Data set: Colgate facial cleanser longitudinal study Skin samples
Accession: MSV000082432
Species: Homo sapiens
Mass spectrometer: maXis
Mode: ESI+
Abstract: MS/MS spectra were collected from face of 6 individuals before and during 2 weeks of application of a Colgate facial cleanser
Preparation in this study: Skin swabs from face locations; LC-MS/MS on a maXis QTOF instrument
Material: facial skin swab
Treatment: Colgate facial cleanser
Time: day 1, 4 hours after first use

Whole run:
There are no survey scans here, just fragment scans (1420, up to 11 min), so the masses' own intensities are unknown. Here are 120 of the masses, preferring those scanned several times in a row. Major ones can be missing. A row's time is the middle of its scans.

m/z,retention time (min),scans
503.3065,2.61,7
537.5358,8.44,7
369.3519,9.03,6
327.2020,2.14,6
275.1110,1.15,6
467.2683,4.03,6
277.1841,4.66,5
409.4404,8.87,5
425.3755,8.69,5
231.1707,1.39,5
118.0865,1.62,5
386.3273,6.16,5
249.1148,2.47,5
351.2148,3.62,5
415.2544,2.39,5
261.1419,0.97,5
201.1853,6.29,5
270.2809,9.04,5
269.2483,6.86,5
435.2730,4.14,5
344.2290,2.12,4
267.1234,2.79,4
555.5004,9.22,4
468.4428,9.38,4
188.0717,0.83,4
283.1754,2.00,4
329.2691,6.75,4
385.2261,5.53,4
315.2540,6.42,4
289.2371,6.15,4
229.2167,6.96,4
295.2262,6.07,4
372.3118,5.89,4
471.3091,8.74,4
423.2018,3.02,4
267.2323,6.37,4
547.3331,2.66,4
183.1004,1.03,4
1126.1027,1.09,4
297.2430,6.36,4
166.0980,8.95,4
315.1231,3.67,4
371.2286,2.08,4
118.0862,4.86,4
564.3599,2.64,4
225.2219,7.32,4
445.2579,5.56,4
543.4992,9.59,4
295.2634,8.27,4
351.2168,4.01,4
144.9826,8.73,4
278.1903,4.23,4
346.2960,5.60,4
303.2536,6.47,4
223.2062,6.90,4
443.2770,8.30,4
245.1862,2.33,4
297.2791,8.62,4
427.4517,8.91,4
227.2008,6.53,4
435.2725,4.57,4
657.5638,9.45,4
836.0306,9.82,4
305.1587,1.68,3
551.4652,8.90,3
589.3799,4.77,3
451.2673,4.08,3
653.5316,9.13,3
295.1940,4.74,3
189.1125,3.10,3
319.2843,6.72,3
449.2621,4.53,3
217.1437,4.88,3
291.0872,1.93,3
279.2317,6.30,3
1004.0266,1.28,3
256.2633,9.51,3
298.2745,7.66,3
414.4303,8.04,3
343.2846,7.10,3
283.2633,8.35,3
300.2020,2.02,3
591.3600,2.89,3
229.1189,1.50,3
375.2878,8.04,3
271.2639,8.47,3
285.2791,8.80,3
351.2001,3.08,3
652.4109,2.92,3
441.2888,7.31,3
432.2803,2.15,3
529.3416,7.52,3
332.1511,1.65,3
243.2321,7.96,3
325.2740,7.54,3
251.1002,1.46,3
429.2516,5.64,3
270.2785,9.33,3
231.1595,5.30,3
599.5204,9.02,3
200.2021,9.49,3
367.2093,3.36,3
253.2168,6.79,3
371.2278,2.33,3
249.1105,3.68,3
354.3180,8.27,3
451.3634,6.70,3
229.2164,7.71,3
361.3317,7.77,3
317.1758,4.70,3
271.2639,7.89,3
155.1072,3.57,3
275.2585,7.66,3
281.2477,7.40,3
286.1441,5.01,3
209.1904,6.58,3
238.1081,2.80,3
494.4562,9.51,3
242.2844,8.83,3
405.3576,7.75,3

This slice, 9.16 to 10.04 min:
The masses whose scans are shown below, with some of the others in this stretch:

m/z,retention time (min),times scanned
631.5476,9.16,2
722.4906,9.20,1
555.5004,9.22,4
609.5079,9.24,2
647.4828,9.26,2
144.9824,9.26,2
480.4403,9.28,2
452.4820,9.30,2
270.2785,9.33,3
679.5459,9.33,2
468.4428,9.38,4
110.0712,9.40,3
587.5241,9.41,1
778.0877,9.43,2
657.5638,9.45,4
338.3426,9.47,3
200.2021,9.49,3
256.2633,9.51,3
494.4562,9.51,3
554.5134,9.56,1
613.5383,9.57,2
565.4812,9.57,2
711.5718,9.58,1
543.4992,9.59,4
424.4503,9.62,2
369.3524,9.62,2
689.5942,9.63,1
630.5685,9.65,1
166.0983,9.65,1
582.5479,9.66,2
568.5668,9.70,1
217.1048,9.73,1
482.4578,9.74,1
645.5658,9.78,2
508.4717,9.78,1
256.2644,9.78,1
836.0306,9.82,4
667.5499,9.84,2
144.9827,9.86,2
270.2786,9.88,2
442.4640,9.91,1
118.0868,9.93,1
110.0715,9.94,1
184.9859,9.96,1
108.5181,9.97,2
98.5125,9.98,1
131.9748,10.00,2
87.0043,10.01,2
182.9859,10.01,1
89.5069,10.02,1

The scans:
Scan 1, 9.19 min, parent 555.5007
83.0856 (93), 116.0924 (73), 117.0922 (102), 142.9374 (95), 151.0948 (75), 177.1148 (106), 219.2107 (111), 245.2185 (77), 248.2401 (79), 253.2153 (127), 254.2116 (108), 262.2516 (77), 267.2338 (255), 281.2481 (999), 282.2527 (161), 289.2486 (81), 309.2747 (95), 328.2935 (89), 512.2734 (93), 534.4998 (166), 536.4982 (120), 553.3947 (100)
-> Best ion formula, uncertain: C34H67O5+. This scan alone may not settle the call.
Peak assignments:
- 83.0856 C6H11+
- 219.2107 C16H27+
- 253.2153 C16H29O2+
- 281.2481 C18H33O2+

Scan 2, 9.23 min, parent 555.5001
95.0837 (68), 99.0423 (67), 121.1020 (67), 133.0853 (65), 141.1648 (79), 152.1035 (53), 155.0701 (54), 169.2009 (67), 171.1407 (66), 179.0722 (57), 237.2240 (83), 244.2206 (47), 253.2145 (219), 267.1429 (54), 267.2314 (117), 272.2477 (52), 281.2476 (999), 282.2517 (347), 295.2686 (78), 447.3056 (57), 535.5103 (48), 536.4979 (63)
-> Best ion formula, uncertain: C34H67O5+. This scan alone may not settle the call.
Peak assignments:
- 121.1020 C9H13+
- 141.1648 C10H21+
- 155.0701 C8H11O3+
- 253.2145 C16H29O2+
- 267.2314 C17H31O2+
- 281.2476 C18H33O2+

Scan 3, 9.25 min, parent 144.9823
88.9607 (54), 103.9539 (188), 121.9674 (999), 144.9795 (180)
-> Best ion formula, uncertain: C5H2N2NaS+. This scan alone may not settle the call. Some main peaks are unassigned, so the spectrum may be mixed.

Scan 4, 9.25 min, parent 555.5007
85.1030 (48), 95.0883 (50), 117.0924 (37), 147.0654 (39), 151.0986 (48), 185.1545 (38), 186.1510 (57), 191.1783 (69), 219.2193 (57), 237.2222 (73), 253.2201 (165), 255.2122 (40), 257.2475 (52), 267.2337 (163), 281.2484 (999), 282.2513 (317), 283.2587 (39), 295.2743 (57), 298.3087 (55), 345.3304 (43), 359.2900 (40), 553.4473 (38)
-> Best ion formula, uncertain: C34H67O5+. This scan alone may not settle the call.
Peak assignments:
- 191.1783 C14H23+
- 237.2222 C16H29O+
- 257.2475 C16H33O2+
- 281.2484 C18H33O2+

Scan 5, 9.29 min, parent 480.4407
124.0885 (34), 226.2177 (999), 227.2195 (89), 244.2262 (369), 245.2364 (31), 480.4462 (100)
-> Ion formula C30H58NO3+; adduct and structure open.
Peak assignments:
- 226.2177 C14H28NO+
- 244.2262 C14H30NO2+

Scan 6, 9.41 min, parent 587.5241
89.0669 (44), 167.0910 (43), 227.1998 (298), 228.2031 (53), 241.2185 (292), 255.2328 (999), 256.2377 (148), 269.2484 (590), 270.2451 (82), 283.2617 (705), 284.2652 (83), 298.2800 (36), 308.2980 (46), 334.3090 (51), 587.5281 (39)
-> Tentative formulas, best first: C35H71O6+, score 0.78. If right, neutral C35H70O6, [M+H]+. If C35H71O6+: peaks explained: 283.2617 C18H35O2+, 269.2484 C17H33O2+, 255.2328 C16H31O2+, 227.1998 C14H27O2+, 167.0910 C6H15O5+.

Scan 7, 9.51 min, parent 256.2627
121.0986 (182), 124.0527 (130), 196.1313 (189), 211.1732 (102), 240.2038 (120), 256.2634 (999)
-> Best ion formula, uncertain: C16H34NO+.

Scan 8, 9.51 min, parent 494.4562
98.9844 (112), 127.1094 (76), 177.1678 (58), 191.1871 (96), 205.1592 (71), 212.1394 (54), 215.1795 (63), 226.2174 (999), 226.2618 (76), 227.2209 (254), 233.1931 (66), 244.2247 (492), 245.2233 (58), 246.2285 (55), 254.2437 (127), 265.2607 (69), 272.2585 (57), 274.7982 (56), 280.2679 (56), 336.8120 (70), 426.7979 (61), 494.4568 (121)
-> Best ion formula, uncertain: C31H60NO3+.
Peak assignments:
- 205.1592 C14H21O+
- 215.1795 C16H23+
- 226.2174 C14H28NO+
- 244.2247 C14H30NO2+
- 272.2585 C16H34NO2+
- 494.4568 C31H60NO3+ (precursor)

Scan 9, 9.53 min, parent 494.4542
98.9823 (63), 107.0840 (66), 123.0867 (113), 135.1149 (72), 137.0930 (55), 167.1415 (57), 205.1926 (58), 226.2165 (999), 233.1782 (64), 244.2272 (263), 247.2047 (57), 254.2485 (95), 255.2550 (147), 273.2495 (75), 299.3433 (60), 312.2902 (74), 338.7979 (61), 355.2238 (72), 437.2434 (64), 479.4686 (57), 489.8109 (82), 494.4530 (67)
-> Best ion formula, uncertain: C31H60NO3+. This scan alone may not settle the call.
Peak assignments:
- 167.1415 C11H19O+
- 226.2165 C14H28NO+
- 244.2272 C14H30NO2+
- 247.2047 C17H27O+
- 254.2485 C16H32NO+
- 312.2902 C19H38NO2+ (loss of C12H22O)
- 494.4530 C31H60NO3+ (precursor)

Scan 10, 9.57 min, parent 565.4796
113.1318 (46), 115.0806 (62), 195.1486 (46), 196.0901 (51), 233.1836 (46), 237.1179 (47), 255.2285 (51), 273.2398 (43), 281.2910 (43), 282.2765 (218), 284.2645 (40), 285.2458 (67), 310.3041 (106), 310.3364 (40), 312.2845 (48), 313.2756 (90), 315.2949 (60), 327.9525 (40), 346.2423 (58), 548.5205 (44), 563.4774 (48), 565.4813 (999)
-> Small ions: 113.1318 C8H17+.

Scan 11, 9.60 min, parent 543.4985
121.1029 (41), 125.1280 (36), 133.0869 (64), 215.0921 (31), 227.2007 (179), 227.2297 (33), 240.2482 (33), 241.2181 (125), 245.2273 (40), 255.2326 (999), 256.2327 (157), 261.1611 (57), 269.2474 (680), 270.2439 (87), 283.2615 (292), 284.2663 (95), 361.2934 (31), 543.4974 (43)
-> Tentative formulas, best first: C33H67O5+, score 0.79. If right, neutral C33H66O5, [M+H]+. If C33H67O5+: assigned ions: 283.2615 C18H35O2+, 269.2474 C17H33O2+, 255.2326 C16H31O2+, 227.2007 C14H27O2+.

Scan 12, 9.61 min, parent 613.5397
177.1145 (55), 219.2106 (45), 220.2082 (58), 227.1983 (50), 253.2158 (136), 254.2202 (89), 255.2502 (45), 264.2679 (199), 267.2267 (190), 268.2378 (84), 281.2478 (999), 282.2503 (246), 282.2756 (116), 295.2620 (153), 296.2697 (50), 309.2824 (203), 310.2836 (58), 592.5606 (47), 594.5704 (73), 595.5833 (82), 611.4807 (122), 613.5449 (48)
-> Best ion formula, uncertain: C37H73O6+. This scan alone may not settle the call.
Peak assignments:
- 219.2106 C16H27+
- 227.1983 C14H27O2+
- 253.2158 C16H29O2+
- 281.2478 C18H33O2+
- 295.2620 C19H35O2+
- 613.5449 C37H73O6+ (precursor)

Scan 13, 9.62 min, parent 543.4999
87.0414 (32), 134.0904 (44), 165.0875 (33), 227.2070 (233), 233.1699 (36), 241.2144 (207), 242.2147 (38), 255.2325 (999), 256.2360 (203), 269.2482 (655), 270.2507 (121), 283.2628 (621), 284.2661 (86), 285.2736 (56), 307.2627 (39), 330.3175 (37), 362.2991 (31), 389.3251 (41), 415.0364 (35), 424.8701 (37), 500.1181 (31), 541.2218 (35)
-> Tentative formulas, best first: C33H67O5+, score 0.62. If right, neutral C33H66O5, [M+H]+. If C33H67O5+: assigned ions: 389.3251 C22H45O5+, 283.2628 C18H35O2+, 269.2482 C17H33O2+, 255.2325 C16H31O2+, 241.2144 C15H29O2+.

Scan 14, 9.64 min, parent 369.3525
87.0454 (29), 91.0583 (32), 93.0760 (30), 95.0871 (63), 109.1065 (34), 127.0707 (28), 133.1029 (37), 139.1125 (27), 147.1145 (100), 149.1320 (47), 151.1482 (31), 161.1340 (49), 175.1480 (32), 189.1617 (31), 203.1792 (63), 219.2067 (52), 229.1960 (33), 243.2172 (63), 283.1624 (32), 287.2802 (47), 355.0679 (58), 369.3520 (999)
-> Best ion formula, uncertain: C27H45+.

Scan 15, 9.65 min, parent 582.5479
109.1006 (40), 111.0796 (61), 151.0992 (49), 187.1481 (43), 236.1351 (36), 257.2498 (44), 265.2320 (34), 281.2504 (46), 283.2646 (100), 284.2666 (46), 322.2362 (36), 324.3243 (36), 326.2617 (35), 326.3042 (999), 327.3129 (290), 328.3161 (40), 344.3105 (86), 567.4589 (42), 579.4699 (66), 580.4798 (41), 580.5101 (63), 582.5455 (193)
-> Best ion formula, uncertain: C36H72NO4+. This scan alone may not settle the call.
Peak assignments:
- 111.0796 C7H11O+
- 187.1481 C14H19+
- 283.2646 C18H35O2+
- 326.3042 C20H40NO2+
- 582.5455 C36H72NO4+ (precursor)

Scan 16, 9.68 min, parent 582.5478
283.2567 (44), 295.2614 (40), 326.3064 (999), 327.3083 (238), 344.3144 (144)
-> Ion formula C36H72NO4+; adduct and structure open. This scan alone may not settle the call.
Peak assignments:
- 295.2614 C19H35O2+
- 326.3064 C20H40NO2+
- 344.3144 C20H42NO3+

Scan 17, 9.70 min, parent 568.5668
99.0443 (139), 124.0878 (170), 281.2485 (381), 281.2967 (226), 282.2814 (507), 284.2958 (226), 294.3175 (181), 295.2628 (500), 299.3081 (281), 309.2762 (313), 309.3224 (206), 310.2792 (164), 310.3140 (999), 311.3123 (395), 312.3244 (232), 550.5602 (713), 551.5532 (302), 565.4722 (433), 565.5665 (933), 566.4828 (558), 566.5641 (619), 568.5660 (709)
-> Best ion formula, uncertain: C36H74NO3+. Some main peaks are unassigned, so the spectrum may be mixed.

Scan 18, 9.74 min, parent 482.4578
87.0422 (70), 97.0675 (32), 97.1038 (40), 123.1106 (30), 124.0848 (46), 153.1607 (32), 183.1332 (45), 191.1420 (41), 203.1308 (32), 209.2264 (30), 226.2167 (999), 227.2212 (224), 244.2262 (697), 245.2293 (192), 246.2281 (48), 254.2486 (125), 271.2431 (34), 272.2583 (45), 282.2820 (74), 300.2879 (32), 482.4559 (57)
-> Ion C30H60NO3+, likely [M+H]+ of C30H59NO3; structure open. Class: Fatty Acyls.
Structure candidates for C30H59NO3 [M+H]+, most likely first:
- CCCCCCCCCCCCCCCC(=O)OCCNC(=O)CCCCCCCCCCC (in silico): 0.16
- something else: 0.84
Peak assignments:
- 191.1420 C13H19O+
- 226.2167 C14H28NO+
- 244.2262 C14H30NO2+
- 254.2486 C16H32NO+
- 272.2583 C16H34NO2+
- 482.4559 C30H60NO3+ (precursor)

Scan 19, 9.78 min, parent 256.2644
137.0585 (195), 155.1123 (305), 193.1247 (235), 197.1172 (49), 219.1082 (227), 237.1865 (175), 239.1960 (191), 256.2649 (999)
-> Best ion formula, uncertain: C16H34NO+. This scan alone may not settle the call.

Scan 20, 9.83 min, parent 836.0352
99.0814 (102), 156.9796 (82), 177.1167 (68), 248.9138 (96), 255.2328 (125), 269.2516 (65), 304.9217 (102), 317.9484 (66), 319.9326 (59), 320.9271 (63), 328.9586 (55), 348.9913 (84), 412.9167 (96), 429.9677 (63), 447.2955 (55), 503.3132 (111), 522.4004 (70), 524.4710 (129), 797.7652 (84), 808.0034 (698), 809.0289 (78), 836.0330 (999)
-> Losses from the precursor: HCN to 809.0289, C2H4 to 808.0034. Small ions: 99.0814 C6H11O+.

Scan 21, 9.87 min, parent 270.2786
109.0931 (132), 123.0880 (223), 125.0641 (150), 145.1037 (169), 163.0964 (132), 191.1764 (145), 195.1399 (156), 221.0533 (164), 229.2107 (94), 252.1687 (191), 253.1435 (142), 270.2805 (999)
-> Best ion formula, uncertain: C17H36NO+. This scan alone may not settle the call. Some main peaks are unassigned, so the spectrum may be mixed.

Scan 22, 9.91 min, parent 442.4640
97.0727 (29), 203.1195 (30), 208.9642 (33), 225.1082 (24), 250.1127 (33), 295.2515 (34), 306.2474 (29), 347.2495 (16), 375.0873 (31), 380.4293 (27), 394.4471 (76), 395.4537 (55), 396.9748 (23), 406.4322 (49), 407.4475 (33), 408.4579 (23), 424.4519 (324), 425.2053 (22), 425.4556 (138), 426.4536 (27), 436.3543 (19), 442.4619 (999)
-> Losses from the precursor: H2O to 424.4519. Tentative formulas, best first: C28H60NO2+, score 0.62. If right, neutral C28H59NO2, [M+H]+.

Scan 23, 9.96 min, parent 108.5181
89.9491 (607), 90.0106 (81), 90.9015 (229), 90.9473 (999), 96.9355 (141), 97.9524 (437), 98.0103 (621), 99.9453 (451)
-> Likely inorganic or metal-containing ion.

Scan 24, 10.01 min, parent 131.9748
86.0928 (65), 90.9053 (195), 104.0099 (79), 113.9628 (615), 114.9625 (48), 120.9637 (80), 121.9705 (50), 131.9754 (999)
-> Likely inorganic or metal-containing ion.

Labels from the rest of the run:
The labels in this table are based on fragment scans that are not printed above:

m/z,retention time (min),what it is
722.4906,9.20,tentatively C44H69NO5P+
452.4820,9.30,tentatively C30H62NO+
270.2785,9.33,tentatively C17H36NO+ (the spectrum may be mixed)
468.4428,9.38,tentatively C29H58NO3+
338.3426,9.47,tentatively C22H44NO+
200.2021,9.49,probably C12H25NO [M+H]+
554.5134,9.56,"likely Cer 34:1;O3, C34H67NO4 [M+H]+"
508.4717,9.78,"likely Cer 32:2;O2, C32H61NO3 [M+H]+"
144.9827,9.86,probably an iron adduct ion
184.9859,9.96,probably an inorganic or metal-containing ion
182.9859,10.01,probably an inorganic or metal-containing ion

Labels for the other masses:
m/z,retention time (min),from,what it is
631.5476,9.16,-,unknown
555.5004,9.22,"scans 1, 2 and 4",tentatively C34H67O5+
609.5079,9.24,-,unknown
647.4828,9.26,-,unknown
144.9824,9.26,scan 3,tentatively C5H2N2NaS+ (the spectrum may be mixed)
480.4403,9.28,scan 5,C30H58NO3+
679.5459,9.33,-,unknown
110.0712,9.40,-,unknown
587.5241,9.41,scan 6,unknown
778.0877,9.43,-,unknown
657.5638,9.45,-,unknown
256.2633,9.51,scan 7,tentatively C16H34NO+
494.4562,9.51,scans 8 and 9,tentatively C31H60NO3+
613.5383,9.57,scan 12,tentatively C37H73O6+
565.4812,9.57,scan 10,unknown
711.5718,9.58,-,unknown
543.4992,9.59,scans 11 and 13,unknown
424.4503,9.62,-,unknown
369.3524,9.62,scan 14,tentatively C27H45+
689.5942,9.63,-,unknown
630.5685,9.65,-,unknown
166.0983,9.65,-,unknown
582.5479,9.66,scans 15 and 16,tentatively C36H72NO4+
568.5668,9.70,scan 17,tentatively C36H74NO3+ (the spectrum may be mixed)
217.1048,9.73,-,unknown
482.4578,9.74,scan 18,probably C30H59NO3 [M+H]+
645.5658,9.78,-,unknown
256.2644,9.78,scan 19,tentatively C16H34NO+
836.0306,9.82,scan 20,unknown
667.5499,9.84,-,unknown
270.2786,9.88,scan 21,tentatively C17H36NO+ (the spectrum may be mixed)
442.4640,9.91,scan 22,unknown
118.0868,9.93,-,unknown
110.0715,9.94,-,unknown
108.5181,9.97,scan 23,probably an inorganic or metal-containing ion
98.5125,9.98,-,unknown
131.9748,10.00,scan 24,probably an inorganic or metal-containing ion
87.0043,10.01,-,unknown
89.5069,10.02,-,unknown